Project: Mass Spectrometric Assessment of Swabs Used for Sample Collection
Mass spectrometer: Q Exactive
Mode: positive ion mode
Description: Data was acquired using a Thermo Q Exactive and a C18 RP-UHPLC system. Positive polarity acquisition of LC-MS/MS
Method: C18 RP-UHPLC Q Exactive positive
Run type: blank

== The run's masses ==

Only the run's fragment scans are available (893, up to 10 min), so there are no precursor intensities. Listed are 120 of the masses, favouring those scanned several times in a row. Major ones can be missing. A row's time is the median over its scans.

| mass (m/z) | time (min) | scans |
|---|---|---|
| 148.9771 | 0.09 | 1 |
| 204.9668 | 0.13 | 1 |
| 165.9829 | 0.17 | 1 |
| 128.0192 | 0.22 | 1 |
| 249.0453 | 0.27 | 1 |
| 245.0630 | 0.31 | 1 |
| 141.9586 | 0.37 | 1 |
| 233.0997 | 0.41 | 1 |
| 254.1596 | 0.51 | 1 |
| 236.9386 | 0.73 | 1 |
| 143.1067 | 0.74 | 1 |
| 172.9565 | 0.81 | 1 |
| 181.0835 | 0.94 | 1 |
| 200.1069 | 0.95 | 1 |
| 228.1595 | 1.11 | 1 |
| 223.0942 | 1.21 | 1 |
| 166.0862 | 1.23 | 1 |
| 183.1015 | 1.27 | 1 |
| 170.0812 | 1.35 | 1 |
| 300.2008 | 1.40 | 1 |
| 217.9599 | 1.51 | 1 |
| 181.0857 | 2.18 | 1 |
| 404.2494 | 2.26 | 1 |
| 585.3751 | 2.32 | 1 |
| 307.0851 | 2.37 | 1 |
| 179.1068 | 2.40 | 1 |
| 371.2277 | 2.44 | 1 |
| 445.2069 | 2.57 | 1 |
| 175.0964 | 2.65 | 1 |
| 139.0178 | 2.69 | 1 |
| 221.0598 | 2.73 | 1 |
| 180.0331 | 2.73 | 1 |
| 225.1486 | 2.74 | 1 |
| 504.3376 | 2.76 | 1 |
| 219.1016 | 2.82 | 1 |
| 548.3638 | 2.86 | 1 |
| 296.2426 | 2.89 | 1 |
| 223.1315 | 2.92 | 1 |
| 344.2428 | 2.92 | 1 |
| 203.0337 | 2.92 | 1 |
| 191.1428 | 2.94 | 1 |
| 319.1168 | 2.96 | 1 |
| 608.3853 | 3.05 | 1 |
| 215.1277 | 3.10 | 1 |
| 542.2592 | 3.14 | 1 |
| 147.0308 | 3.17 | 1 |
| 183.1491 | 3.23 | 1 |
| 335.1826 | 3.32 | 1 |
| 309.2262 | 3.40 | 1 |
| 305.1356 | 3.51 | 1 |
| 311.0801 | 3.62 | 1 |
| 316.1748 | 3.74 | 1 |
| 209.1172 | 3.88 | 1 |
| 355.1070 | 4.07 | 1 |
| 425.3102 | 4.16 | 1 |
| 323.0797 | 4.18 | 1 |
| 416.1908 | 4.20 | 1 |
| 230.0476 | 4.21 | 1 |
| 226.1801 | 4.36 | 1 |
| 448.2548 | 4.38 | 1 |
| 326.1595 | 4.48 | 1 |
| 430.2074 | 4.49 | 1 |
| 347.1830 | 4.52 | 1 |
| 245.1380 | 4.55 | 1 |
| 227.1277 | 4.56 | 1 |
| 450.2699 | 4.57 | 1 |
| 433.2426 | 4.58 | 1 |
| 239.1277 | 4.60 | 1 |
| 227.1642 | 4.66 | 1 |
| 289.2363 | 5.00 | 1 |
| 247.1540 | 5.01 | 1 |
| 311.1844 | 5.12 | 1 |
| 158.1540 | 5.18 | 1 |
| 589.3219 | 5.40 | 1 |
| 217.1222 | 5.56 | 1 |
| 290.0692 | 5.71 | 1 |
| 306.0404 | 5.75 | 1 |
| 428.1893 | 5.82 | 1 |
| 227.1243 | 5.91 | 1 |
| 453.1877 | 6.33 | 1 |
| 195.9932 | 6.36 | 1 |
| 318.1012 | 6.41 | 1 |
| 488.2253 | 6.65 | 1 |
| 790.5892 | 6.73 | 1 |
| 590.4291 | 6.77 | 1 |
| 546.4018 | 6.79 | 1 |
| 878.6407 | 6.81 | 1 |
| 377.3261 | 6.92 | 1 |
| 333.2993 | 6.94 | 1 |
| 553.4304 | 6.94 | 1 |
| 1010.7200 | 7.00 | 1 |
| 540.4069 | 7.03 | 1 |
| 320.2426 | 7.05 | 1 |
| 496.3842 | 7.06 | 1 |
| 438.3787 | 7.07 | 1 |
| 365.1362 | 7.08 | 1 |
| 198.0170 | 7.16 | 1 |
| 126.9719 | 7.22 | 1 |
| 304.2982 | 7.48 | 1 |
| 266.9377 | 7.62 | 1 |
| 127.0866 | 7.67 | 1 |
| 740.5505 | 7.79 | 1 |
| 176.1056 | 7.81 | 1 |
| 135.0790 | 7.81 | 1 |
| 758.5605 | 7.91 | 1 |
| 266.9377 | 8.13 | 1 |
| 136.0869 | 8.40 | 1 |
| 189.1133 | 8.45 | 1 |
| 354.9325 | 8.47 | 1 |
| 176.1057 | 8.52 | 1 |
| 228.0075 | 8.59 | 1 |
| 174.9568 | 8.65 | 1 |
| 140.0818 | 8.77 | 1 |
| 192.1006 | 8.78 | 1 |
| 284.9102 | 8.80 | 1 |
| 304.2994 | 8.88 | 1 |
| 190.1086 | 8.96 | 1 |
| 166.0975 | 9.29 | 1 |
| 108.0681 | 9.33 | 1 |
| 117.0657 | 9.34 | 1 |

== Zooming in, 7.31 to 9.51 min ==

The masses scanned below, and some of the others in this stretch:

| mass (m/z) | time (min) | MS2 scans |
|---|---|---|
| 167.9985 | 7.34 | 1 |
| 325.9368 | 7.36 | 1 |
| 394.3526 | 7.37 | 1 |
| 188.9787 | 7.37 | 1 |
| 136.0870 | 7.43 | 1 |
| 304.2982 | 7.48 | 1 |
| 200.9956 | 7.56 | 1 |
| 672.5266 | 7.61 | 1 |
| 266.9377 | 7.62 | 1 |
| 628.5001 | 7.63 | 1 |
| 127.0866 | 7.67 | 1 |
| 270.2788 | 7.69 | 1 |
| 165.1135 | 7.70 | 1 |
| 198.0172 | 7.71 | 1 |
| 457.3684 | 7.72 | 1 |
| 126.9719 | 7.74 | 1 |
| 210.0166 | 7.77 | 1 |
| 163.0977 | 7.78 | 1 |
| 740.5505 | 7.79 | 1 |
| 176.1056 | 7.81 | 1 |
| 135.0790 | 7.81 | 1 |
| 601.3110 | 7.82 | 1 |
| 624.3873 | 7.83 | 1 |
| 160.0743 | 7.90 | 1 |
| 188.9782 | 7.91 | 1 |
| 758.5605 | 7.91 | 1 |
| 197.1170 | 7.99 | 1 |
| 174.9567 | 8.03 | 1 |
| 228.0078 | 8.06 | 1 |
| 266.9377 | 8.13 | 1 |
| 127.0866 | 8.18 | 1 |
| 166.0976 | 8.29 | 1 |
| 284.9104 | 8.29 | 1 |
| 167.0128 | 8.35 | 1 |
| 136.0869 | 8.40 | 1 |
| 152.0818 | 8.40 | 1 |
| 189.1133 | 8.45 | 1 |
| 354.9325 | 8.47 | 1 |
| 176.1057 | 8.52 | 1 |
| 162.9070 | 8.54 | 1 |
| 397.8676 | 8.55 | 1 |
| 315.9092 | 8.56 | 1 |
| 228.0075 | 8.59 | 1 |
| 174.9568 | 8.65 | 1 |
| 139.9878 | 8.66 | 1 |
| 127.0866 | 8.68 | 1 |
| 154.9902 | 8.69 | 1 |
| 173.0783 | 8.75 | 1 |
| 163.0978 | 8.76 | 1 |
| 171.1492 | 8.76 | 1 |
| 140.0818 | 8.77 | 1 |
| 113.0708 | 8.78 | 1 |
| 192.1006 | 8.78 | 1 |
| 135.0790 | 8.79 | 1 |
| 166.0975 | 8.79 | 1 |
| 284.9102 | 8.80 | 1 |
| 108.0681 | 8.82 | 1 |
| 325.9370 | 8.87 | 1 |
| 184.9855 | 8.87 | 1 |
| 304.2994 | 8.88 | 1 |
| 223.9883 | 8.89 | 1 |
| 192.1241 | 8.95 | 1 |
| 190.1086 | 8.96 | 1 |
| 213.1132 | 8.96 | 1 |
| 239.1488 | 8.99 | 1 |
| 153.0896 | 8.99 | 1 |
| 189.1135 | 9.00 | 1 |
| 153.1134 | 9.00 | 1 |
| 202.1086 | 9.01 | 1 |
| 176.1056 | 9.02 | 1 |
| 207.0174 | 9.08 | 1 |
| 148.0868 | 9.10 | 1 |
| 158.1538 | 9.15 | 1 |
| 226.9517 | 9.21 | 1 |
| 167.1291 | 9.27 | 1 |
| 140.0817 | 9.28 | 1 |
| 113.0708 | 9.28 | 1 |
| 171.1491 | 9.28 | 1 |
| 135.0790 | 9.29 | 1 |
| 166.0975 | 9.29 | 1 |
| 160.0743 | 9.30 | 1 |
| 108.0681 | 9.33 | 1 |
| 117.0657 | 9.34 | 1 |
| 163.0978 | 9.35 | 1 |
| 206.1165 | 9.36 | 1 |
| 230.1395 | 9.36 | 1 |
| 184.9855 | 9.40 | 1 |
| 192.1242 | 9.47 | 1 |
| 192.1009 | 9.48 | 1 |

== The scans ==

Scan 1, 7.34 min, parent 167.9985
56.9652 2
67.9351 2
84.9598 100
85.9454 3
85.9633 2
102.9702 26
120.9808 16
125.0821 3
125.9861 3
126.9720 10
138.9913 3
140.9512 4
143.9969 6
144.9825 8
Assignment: Reads as inorganic or metal-containing ion.

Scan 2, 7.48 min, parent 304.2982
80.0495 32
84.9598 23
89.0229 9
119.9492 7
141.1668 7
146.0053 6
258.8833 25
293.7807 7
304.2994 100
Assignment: Composition C21H38N+; not identified further. This scan alone may not settle the call.

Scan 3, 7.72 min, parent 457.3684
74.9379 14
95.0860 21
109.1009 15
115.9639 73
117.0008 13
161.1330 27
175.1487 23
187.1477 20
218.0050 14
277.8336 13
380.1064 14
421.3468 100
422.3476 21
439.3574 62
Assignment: Ion formula probably C30H49O3+. This scan alone may not settle the call.

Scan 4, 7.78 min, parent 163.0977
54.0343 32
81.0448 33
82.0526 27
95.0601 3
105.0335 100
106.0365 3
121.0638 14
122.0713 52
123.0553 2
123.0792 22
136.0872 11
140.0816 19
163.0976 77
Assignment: Composition C8H11N4+; not identified further.

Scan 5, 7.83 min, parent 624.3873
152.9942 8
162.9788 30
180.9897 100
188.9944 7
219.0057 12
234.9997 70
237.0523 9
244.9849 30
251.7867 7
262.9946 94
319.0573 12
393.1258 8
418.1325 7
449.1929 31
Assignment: Assigned ions: 262.9946 C8H8O8P+, 234.9997 C7H8O7P+, 180.9897 C4H6O6P+. Ion formula probably C30H59NO10P+.

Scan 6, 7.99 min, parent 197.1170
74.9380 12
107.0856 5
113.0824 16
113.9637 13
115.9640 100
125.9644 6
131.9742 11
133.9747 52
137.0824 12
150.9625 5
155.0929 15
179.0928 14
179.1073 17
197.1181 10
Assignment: Fragment formulas: 179.1073 C11H15O2+, 107.0856 C8H11+. Composition C11H17O3+; not identified further. Some main peaks are unassigned, so the spectrum may be mixed.

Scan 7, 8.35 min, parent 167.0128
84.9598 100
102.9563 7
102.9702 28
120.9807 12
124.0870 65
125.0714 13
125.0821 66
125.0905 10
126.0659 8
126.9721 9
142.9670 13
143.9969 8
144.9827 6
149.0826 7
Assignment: Reads as inorganic or metal-containing ion. This scan alone may not settle the call.

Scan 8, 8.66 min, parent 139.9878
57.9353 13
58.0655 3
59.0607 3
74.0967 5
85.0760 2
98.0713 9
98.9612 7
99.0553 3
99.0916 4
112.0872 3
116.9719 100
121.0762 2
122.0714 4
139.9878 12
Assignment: Likely nickel adduct ion: NiC4H6N2+.

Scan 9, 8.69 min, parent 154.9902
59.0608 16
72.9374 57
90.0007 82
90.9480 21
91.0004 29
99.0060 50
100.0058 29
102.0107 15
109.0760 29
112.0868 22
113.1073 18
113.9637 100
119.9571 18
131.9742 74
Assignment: Likely iron adduct ion: FeC4H7N2O+.

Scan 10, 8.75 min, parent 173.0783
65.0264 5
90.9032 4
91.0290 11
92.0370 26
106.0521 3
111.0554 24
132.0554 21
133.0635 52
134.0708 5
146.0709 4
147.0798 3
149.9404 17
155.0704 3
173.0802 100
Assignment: Reads as inorganic or metal-containing ion. This scan alone may not settle the call.

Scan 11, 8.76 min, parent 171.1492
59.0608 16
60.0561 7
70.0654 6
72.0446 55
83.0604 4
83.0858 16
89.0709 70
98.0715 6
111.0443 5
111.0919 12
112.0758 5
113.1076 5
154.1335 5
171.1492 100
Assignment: Tentatively 3-Cyclohexyl-1,1-dimethylurea, CN(C)C(=O)NC1CCCCC1 or a related isomer (C9H18N2O, [M+H]+).
Possible structures for C9H18N2O [M+H]+ (probability):
- 0.47 3-Cyclohexyl-1,1-dimethylurea, CN(C)C(=O)NC1CCCCC1
- 0.53 something else

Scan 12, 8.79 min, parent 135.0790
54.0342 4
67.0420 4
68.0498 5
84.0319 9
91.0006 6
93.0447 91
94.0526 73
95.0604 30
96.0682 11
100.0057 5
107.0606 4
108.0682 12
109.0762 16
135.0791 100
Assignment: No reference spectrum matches. No confident formula. Mass differences fit HCN to 108.0682. Fragments with one fitting formula: 95.0604 C5H7N2+, 93.0447 C5H5N2+, 68.0498 C4H6N+.

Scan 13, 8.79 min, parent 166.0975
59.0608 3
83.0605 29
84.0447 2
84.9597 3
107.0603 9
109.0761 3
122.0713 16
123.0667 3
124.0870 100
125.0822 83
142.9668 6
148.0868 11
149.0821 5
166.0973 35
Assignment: Fragments: 124.0870 C6H10N3+, 122.0713 C6H8N3+, 83.0605 C4H7N2+. Ion C8H12N3O+, likely [M+H]+ of C8H11N3O; structure open.
Possible structures for C8H11N3O [M+H]+ (probability):
- 0.09 N-(2,5-dimethylpyrimidin-4-yl)acetamide, CC(=O)Nc1nc(C)ncc1C (in silico)
- 0.04 CC(=O)Nc1cnc(C)nc1C (in silico)
- 0.04 CC(=O)Nc1nc(C)cnc1C (in silico)
- 0.83 something else

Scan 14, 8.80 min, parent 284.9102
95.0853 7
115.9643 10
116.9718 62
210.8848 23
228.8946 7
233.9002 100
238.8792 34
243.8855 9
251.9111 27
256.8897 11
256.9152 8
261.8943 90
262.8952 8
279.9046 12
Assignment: Reads as inorganic or metal-containing ion.

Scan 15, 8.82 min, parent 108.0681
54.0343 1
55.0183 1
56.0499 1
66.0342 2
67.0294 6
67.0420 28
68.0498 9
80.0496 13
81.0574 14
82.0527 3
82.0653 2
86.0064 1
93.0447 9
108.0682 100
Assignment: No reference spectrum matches. No confident formula. Mass differences fit HCN to 81.0574. Fragments with one fitting formula: 93.0447 C5H5N2+, 80.0496 C5H6N+, 68.0498 C4H6N+, 67.0294 C3H3N2+, 66.0342 C4H4N+.

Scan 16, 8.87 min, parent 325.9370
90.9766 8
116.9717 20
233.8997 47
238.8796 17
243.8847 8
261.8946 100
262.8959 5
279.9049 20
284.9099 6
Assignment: Reads as inorganic or metal-containing ion.

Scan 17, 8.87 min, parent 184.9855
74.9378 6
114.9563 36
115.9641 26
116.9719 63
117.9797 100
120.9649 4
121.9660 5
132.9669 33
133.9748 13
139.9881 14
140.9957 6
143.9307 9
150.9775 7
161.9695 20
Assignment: Reads as inorganic or metal-containing ion.

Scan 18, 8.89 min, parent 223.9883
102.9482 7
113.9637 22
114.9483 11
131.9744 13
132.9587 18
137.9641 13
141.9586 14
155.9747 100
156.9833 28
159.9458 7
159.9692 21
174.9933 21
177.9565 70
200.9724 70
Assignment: Reads as inorganic or metal-containing ion.

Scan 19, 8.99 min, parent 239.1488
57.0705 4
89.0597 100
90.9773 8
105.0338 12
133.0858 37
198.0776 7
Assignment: Peaks explained: 133.0858 C6H13O3+, 89.0597 C4H9O2+. Likely pentaethylene glycol, OCCOCCOCCOCCOCCO or a close isomer (C10H22O6, [M+H]+).
Possible structures for C10H22O6 [M+H]+ (probability):
- 0.49 pentaethylene glycol, OCCOCCOCCOCCOCCO
- 0.51 something else

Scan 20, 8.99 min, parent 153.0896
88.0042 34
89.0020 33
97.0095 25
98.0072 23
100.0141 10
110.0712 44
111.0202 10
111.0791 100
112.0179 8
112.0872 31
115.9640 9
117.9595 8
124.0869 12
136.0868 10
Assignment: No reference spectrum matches. No confident formula. Mass differences fit C2H2O to 111.0791. Fragments with one fitting formula: 136.0868 C7H10N3+, 124.0869 C6H10N3+, 112.0872 C5H10N3+, 110.0712 C5H8N3+. Commonly read as 110.0712 (histidine immonium), though other structures fit.

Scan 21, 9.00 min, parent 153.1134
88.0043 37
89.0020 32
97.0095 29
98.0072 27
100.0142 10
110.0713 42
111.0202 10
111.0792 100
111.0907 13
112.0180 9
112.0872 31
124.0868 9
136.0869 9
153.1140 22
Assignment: Fragment formulas: 112.0872 C5H10N3+, 110.0713 C5H8N3+. Ion formula probably C7H13N4+.

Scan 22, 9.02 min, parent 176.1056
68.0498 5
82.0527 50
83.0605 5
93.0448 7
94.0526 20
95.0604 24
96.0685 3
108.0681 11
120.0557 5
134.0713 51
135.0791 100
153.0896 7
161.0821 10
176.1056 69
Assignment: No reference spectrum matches. No confident formula. Fragments with one fitting formula: 161.0821 C8H9N4+, 134.0713 C7H8N3+, 120.0557 C6H6N3+.

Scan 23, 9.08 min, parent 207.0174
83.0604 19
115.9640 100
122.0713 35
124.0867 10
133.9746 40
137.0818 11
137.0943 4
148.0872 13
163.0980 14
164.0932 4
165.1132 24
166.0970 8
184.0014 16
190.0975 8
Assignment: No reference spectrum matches. No confident formula. Fragments with one fitting formula: 83.0604 C4H7N2+.

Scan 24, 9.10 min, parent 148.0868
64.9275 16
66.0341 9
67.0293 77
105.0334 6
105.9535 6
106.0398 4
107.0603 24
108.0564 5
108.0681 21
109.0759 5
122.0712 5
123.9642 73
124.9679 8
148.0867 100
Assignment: Assigned ions: 107.0603 C6H7N2+, 67.0293 C3H3N2+. Ion formula probably C8H10N3+.

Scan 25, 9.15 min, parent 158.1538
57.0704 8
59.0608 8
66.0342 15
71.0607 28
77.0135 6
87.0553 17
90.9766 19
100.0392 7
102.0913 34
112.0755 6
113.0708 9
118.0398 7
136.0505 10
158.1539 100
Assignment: Fragment formulas: 102.0913 C5H12NO+, 57.0704 C4H9+. Ion C9H20NO+, likely [M+H]+ of C9H19NO; structure open.

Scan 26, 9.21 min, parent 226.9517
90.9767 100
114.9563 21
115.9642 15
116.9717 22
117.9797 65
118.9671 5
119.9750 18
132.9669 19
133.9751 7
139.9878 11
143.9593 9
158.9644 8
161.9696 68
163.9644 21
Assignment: Reads as salt cluster ion.

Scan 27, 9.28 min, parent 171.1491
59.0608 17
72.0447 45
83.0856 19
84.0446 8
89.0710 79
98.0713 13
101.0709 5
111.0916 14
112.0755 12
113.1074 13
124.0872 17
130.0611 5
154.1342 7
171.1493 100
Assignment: Assigned product ions: 89.0710 C3H9N2O+, 83.0856 C6H11+, 72.0447 C3H6NO+. Ion C9H19N2O+, likely [M+H]+ of C9H18N2O; structure open.
Possible structures for C9H18N2O [M+H]+ (probability):
- 0.22 3-Cyclohexyl-1,1-dimethylurea, CN(C)C(=O)NC1CCCCC1
- 0.78 something else

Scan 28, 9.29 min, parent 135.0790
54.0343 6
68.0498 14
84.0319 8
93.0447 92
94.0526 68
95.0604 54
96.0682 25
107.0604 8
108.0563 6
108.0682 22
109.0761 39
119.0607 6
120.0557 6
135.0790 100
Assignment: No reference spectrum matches. No confident formula. Mass differences fit HCN to 108.0682. Fragments with one fitting formula: 119.0607 C7H7N2+, 107.0604 C6H7N2+, 95.0604 C5H7N2+, 93.0447 C5H5N2+, 68.0498 C4H6N+.

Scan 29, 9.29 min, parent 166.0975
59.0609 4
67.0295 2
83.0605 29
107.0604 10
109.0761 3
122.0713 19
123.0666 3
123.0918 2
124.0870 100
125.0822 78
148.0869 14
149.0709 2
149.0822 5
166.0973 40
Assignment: Assigned ions: 148.0869 C8H10N3+, 124.0870 C6H10N3+, 122.0713 C6H8N3+, 83.0605 C4H7N2+. Ion C8H12N3O+, likely [M+H]+ of C8H11N3O; structure open.
Possible structures for C8H11N3O [M+H]+ (probability):
- 0.09 N-(2,5-dimethylpyrimidin-4-yl)acetamide, CC(=O)Nc1nc(C)ncc1C (in silico)
- 0.04 CC(=O)Nc1cnc(C)nc1C (in silico)
- 0.04 CC(=O)Nc1nc(C)cnc1C (in silico)
- 0.83 something else

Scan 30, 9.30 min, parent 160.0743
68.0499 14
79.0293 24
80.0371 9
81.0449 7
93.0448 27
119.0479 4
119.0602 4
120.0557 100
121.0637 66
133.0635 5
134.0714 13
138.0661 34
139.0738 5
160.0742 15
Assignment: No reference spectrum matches. No confident formula. Fragments with one fitting formula: 120.0557 C6H6N3+, 93.0448 C5H5N2+, 68.0499 C4H6N+.

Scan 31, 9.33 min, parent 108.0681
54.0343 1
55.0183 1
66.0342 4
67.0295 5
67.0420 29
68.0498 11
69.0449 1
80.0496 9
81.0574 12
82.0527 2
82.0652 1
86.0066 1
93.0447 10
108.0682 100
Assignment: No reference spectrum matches. No confident formula. Mass differences fit HCN to 81.0574. Fragments with one fitting formula: 93.0447 C5H5N2+, 80.0496 C5H6N+, 68.0498 C4H6N+, 67.0295 C3H3N2+, 66.0342 C4H4N+.

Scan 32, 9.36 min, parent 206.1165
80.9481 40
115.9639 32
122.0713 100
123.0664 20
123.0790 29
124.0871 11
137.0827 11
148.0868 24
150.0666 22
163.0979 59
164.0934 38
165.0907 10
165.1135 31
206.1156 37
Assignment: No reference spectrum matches. No confident formula. Fragments with one fitting formula: 165.1135 C8H13N4+, 164.0934 C7H10N5+, 163.0979 C8H11N4+, 148.0868 C8H10N3+, 123.0664 C5H7N4+.

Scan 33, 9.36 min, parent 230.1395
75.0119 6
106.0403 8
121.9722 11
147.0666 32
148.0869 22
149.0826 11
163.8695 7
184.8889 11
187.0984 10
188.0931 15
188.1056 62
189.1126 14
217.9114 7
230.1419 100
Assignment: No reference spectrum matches. Formula candidates: C12H16N5+ 0.32. Mass differences fit C3H6 to 188.0931. Fragments with one fitting formula: 148.0869 C8H10N3+, 147.0666 C7H7N4+, 106.0403 C5H4N3+.

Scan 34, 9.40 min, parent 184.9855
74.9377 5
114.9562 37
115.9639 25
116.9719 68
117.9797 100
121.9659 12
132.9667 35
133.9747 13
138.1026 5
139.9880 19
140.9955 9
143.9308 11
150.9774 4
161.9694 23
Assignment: Reads as inorganic or metal-containing ion.

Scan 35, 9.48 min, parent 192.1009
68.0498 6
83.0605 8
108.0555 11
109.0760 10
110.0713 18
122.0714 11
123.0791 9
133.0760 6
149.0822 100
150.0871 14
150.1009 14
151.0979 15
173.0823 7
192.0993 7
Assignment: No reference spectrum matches. No confident formula. Fragments with one fitting formula: 151.0979 C7H11N4+, 149.0822 C7H9N4+, 133.0760 C8H9N2+, 122.0714 C6H8N3+, 83.0605 C4H7N2+.

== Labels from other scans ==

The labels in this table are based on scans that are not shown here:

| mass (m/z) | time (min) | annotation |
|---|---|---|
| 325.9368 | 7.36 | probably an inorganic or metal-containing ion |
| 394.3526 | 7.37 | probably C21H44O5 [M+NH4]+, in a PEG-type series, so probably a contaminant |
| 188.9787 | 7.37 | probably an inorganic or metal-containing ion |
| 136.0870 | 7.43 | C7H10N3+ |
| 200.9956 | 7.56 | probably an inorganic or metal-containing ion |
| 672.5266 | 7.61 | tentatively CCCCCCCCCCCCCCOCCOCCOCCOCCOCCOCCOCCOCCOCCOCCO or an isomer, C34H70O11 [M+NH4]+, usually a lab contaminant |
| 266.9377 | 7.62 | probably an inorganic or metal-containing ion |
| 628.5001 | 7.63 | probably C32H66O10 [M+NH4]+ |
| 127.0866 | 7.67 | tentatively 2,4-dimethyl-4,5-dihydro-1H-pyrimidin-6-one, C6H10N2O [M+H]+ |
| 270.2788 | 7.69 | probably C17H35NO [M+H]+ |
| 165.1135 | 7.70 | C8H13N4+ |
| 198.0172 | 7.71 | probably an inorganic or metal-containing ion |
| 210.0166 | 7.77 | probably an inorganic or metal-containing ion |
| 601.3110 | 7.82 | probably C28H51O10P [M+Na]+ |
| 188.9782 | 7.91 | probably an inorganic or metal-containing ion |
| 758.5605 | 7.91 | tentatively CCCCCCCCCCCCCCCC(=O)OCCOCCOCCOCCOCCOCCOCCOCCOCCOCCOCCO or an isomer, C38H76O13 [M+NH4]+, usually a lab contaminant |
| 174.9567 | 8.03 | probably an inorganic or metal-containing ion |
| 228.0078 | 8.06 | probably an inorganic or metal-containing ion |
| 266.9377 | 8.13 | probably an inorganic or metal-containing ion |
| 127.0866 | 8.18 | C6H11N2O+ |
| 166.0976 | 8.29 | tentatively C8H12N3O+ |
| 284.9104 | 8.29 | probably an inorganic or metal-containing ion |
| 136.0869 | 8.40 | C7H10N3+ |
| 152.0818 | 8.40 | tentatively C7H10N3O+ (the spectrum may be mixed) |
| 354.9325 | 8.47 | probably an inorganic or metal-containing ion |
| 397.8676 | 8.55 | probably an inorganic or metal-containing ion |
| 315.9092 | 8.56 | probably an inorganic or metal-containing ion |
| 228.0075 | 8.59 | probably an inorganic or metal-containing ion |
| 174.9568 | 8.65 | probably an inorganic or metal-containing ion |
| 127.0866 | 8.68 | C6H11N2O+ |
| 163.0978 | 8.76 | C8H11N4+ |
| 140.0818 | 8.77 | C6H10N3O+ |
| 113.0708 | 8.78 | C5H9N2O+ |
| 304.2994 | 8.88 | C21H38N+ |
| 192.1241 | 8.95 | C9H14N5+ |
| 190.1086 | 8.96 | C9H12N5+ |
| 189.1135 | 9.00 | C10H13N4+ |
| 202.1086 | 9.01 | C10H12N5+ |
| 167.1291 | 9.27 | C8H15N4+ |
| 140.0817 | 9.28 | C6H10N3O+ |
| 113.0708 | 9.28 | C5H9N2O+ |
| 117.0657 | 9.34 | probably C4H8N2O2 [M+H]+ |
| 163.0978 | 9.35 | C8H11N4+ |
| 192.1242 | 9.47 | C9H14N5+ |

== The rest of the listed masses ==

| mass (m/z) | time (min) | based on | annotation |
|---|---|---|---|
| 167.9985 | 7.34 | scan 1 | probably an inorganic or metal-containing ion |
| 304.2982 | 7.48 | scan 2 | probably C21H38N+ |
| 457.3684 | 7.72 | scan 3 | tentatively C30H49O3+ |
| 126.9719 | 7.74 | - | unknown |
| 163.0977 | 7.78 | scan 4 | C8H11N4+ |
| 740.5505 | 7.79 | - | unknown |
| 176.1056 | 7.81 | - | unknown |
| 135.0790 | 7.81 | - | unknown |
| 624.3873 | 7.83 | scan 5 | tentatively C30H59NO10P+ |
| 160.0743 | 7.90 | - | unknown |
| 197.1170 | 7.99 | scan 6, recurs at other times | probably C11H17O3+ (the spectrum may be mixed) (perhaps background, or a peak's tail) |
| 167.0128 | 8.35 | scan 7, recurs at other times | probably an inorganic or metal-containing ion (perhaps background, or a peak's tail) |
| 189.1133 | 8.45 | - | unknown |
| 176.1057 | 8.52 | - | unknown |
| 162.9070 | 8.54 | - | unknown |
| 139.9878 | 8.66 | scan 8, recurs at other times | probably a nickel adduct ion (perhaps background, or a peak's tail) |
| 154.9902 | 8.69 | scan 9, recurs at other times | probably an iron adduct ion (perhaps background, or a peak's tail) |
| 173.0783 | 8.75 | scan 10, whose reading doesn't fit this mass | unknown |
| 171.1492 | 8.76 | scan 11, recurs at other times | tentatively 3-Cyclohexyl-1,1-dimethylurea or an isomer, C9H18N2O [M+H]+ (perhaps background, or a peak's tail) |
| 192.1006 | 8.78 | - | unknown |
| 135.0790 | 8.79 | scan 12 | unknown |
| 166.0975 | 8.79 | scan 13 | probably C8H11N3O [M+H]+ |
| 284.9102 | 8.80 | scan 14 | probably an inorganic or metal-containing ion |
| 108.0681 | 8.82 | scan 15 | unknown |
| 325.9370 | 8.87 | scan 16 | probably an inorganic or metal-containing ion |
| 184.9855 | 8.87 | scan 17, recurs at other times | probably an inorganic or metal-containing ion (perhaps background, or a peak's tail) |
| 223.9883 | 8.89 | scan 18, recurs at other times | probably an inorganic or metal-containing ion (perhaps background, or a peak's tail) |
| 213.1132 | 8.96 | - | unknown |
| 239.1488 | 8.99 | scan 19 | likely pentaethylene glycol or an isomer, C10H22O6 [M+H]+, usually a lab contaminant |
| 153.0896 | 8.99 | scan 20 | unknown |
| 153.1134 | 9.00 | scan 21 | tentatively C7H13N4+ |
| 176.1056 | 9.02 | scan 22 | unknown |
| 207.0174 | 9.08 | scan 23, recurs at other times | unknown (perhaps background, or a peak's tail) |
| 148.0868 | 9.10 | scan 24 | tentatively C8H10N3+ |
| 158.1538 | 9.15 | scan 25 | probably C9H19NO [M+H]+ |
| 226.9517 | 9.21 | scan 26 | probably a salt cluster ion |
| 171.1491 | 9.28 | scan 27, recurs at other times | probably C9H18N2O [M+H]+ (perhaps background, or a peak's tail) |
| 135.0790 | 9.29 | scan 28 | unknown |
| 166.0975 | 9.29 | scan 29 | probably C8H11N3O [M+H]+ |
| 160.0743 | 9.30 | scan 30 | unknown |
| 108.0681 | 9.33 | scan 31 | unknown |
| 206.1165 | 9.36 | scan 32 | unknown |
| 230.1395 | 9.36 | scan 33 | unknown |
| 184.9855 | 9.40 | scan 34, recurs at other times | probably an inorganic or metal-containing ion (perhaps background, or a peak's tail) |
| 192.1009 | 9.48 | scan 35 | unknown |